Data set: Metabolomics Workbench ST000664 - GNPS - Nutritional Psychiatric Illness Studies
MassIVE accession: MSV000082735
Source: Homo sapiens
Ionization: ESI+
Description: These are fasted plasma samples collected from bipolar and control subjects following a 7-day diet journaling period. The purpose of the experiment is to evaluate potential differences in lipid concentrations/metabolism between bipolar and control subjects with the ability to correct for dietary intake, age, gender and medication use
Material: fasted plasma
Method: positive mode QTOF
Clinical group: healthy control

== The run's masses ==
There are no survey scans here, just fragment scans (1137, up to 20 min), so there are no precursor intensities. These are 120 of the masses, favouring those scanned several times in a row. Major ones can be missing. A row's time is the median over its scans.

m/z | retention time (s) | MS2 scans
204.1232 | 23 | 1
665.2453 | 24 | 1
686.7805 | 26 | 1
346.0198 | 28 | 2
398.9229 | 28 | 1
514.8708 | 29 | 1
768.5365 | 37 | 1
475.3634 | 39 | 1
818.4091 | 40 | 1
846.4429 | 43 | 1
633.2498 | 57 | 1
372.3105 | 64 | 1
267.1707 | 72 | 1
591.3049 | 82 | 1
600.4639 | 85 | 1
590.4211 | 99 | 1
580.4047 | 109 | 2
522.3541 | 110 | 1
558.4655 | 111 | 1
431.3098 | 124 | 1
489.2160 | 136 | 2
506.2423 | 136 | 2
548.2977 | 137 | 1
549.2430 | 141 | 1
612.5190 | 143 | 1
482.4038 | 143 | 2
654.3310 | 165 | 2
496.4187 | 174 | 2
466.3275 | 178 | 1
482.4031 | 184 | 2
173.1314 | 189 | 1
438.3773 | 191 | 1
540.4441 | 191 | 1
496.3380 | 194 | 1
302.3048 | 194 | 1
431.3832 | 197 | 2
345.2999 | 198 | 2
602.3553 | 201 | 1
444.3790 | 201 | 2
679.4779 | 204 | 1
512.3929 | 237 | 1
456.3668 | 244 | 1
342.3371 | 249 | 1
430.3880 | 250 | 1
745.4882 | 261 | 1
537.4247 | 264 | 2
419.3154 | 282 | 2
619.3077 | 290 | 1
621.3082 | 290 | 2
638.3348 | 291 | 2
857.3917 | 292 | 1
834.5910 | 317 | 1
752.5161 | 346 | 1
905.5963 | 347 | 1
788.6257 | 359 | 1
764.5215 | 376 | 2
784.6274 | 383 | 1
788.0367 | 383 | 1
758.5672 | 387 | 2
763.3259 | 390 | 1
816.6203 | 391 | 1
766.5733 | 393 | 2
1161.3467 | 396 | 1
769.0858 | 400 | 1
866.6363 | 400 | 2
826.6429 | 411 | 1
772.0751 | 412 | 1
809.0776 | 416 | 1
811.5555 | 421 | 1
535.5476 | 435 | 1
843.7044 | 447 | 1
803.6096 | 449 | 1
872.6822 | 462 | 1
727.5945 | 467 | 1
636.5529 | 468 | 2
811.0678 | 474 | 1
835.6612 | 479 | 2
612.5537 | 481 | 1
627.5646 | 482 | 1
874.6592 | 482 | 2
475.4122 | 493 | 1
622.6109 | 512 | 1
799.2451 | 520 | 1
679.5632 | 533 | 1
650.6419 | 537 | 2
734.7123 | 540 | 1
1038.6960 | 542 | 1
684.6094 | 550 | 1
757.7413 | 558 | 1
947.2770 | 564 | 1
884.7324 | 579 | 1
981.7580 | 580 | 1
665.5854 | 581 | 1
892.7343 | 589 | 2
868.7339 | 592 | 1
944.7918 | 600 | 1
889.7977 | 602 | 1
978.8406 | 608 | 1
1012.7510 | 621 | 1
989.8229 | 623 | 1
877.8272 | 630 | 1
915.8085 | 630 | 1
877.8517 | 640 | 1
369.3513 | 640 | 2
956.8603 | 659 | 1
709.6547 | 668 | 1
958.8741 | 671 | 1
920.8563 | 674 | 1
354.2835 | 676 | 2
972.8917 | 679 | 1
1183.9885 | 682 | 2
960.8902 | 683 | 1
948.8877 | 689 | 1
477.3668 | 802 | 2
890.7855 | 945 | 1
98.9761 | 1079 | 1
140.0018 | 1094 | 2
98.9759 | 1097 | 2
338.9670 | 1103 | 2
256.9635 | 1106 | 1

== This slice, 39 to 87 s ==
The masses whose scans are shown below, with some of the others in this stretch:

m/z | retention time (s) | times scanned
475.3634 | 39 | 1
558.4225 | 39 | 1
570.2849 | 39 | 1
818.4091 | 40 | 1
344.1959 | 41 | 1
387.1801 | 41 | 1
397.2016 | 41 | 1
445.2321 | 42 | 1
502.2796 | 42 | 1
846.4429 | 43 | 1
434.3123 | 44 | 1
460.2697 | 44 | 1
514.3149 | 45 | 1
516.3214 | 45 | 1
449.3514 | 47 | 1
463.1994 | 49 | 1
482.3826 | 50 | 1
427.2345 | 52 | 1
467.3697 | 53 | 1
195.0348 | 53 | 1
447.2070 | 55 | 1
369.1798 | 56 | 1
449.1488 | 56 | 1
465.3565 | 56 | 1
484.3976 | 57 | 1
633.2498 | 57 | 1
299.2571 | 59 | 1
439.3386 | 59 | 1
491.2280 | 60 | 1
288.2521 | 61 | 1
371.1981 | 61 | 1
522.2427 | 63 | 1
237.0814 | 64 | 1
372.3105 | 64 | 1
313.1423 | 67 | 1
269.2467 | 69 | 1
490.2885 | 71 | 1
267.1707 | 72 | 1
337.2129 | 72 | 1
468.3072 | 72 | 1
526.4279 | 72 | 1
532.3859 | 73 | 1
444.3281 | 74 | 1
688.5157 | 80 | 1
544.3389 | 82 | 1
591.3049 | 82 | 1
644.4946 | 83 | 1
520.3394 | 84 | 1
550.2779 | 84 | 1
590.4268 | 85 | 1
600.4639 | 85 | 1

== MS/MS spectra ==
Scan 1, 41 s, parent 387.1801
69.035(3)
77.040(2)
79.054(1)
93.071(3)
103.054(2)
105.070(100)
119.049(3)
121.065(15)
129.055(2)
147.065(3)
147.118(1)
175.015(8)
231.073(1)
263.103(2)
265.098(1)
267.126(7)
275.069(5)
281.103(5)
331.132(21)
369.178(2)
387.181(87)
Tentatively Cc1ccc(C2OC3COC(c4ccc(C)cc4)OC3C(C(O)CO)O2)cc1 (C22H26O6, [M+H]+).
Peak assignments:
387.181 precursor
281.103 C14H17O6+
121.065 C8H9O+
105.070 C8H9+
Structure candidates for C22H26O6 [M+H]+, most likely first:
Cc1ccc(C2OC3COC(c4ccc(C)cc4)OC3C(C(O)CO)O2)cc1: 51%
Cc1ccc(C2OCC(C(O)C(O)C3COC(c4ccc(C)cc4)O3)O2)cc1: 5%
not listed: 44%

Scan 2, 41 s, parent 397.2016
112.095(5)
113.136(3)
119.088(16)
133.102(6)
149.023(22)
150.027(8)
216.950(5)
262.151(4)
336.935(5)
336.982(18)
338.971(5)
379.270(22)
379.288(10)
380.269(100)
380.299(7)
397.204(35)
The ion is C24H29O5+. This scan alone may not settle the call. Much of the strong signal is not assigned to this ion.

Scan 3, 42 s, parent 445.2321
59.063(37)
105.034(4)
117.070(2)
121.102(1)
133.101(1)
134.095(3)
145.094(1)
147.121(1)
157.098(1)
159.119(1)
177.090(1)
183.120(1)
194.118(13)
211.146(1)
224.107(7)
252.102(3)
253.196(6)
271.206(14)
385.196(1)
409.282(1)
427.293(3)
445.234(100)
Ion formula probably C24H33N2O6+. This ion alone may not settle the call.
Peak assignments:
445.234 precursor
271.206 C19H27O+
253.196 C19H25+
252.102 C16H14NO2+
224.107 C15H14NO+
194.118 C11H16NO2+
117.070 C9H9+
105.034 C7H5O+

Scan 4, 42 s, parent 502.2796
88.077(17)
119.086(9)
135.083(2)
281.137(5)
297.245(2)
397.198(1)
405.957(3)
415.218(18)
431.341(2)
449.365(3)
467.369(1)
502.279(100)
Fragments with one fitting formula: 119.086 C9H11+, 88.077 C4H10NO+. Formula: undetermined. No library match.

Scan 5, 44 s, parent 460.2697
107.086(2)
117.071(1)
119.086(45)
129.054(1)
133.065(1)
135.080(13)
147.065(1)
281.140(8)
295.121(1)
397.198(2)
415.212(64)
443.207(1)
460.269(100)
Ion formula probably C26H38NO6+.
Peak assignments:
460.269 precursor
415.212 C24H31O6+ (loss of C2H7N)
281.140 C15H21O5+
135.080 C9H11O+
119.086 C9H11+

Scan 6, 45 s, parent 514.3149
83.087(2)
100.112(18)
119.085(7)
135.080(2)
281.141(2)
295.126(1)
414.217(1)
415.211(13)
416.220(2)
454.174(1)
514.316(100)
Candidate ion formulas, none certain: C30H44NO6+ 0.51. Assuming C30H44NO6+: fragments: 415.211 C24H31O6+, 135.080 C9H11O+, 119.085 C9H11+, 100.112 C6H14N+, 83.087 C6H11+. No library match.

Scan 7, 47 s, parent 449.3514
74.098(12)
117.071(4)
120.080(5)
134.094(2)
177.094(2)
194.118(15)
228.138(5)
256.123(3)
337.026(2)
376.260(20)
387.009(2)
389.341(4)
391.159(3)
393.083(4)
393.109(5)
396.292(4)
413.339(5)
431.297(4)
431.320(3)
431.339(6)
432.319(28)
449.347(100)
Fragments with one fitting formula: 117.071 C9H9+, 74.098 C4H12N+. Formula: undetermined. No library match.

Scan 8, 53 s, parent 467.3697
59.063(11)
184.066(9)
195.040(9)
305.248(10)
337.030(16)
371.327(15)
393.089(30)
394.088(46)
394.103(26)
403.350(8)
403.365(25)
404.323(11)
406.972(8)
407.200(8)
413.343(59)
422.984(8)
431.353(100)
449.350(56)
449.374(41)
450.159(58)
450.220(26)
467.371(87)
Ion formula probably C28H51O5+.

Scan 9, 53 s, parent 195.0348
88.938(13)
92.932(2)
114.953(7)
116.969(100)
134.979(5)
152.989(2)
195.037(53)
Reads as inorganic or metal-containing ion.

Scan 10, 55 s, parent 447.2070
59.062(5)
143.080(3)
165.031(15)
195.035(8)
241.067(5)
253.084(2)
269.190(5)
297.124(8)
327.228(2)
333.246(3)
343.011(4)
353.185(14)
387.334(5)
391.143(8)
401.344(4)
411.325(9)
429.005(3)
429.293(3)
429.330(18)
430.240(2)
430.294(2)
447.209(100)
Formula: undetermined. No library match.

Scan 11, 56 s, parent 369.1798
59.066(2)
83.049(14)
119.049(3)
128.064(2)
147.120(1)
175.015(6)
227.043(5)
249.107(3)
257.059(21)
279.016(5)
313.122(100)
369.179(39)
Ion formula probably C21H25N2O4+. This scan alone may not settle the call.

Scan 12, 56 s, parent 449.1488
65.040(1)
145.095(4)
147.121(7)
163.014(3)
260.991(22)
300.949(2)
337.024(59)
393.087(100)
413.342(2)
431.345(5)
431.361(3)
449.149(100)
Ion formula probably C19H31O8P2+. This scan alone may not settle the call.
Peak assignments:
449.149 precursor
393.087 C15H23O8P2+ (loss of C4H8)
337.024 C11H15O8P2+
Structure candidates for C19H30O8P2 [M+H]+, most likely first:
CC(C)(C)c1ccc(OP2(=O)OCC3(COP(=O)(O)OC3)CO2)c(C(C)(C)C)c1: 28%
not listed: 72%

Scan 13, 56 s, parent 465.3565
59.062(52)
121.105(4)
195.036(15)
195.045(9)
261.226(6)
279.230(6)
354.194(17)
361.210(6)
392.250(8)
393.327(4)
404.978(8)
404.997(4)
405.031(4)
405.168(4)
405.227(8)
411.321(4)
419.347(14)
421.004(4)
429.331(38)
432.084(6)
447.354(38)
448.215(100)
Ion formula probably C28H49O5+. This scan alone may not settle the call.

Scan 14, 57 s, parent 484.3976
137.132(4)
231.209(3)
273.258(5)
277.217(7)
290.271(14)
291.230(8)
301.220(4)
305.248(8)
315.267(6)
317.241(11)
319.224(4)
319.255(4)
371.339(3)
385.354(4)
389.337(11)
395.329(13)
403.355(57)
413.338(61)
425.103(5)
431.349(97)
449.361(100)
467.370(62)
Ion formula probably C28H54NO5+. This ion alone may not settle the call.

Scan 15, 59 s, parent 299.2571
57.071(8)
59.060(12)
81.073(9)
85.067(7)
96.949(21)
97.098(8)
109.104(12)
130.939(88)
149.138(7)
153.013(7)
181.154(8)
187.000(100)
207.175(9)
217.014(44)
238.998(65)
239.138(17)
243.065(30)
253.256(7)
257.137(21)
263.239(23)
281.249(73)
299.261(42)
Ion formula probably C18H35O3+. Much of the strong signal is not assigned to this ion.

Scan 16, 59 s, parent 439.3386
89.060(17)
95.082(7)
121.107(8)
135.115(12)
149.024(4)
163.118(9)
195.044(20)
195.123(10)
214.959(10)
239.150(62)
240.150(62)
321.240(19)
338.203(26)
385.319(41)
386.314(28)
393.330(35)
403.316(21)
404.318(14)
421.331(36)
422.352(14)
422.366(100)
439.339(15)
Ion formula probably C26H47O5+. This scan alone may not settle the call.

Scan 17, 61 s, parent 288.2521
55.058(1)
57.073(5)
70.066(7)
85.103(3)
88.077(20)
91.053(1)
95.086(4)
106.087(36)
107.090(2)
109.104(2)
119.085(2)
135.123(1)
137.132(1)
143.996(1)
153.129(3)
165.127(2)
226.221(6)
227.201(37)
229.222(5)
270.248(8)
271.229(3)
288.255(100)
The ion is C16H34NO3+. This scan alone may not settle the call.
Peak assignments:
288.255 precursor
271.229 C16H31O3+ (loss of NH3)
227.201 C14H27O2+ (loss of C2H7NO)
119.085 C9H11+
106.087 C4H12NO2+
95.086 C7H11+
70.066 C4H8N+

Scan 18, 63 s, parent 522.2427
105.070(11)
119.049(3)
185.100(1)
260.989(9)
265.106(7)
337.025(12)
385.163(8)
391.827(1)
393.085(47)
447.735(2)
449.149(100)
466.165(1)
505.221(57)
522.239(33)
Losses from the precursor: NH3 to 505.221. Fragments with one fitting formula: 105.070 C8H9+. Formula: undetermined. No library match.

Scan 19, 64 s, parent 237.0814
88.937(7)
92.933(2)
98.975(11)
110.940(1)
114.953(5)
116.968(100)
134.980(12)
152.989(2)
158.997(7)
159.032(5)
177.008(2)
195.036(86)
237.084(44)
Reads as inorganic or metal-containing ion.

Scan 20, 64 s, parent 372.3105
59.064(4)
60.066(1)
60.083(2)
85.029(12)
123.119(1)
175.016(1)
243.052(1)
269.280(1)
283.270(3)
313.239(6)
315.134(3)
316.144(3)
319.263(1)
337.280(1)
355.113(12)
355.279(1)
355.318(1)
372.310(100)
Ion formula probably C21H42NO4+.

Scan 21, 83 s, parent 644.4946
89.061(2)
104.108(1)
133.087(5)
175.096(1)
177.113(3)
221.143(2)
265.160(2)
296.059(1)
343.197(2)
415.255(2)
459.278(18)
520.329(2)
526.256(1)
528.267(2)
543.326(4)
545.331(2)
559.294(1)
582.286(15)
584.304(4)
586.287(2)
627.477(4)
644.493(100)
C32H70NO11+; most likely C32H66O11 as [M+NH4]+. No structure assigned.

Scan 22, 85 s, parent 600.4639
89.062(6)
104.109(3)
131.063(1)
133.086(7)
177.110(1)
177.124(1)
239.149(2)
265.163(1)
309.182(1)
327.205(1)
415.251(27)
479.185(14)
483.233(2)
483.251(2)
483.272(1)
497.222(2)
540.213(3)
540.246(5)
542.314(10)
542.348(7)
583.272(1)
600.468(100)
The ion is C30H66NO10+. This scan alone may not settle the call.

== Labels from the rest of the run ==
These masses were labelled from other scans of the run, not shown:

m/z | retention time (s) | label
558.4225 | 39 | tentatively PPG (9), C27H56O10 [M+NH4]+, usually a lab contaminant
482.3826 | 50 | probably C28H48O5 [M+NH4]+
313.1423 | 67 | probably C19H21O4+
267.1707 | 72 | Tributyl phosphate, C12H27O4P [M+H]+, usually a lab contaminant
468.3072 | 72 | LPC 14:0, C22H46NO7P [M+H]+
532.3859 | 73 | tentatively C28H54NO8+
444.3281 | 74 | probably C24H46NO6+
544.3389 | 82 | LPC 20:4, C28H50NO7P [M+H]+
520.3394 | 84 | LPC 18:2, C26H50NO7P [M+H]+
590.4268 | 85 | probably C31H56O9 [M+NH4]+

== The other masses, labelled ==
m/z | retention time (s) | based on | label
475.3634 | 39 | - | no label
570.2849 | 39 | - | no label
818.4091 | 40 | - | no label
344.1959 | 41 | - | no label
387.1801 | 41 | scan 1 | tentatively Cc1ccc(C2OC3COC(c4ccc(C)cc4)OC3C(C(O)CO)O2)cc1, C22H26O6 [M+H]+
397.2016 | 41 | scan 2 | probably C24H29O5+ (the spectrum may be mixed)
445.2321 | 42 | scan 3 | tentatively C24H33N2O6+
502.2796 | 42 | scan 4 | no label
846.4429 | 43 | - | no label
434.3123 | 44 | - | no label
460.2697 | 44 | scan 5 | tentatively C26H38NO6+
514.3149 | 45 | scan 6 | no label
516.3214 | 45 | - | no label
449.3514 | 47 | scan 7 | no label
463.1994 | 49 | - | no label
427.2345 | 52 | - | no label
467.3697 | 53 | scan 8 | tentatively C28H51O5+
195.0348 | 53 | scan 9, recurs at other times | probably an inorganic or metal-containing ion (perhaps background, or a peak's tail)
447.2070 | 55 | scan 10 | no label
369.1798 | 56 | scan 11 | tentatively C21H25N2O4+
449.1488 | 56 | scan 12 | tentatively C19H31O8P2+
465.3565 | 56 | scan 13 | tentatively C28H49O5+
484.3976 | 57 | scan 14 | tentatively C28H54NO5+
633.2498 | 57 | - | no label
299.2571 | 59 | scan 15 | tentatively C18H35O3+ (the spectrum may be mixed)
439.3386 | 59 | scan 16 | tentatively C26H47O5+
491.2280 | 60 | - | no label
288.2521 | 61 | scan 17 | probably C16H34NO3+
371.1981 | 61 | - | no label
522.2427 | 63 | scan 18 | no label
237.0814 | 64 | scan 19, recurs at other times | probably an inorganic or metal-containing ion (perhaps background, or a peak's tail)
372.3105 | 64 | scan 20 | tentatively C21H42NO4+
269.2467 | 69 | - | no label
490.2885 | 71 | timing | probably [M+Na]+ of the molecule that gives 468.3072 (LPC 14:0)
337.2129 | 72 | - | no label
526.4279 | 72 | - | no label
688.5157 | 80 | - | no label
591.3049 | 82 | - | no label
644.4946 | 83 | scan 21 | probably C32H66O11 [M+NH4]+
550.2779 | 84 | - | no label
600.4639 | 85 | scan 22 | probably C30H66NO10+

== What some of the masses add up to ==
- At 72 s, 2 masses probably come from one molecule, LPC 14:0 (C22H46NO7P): 468.3072 [M+H]+ and 490.2885 [M+Na]+.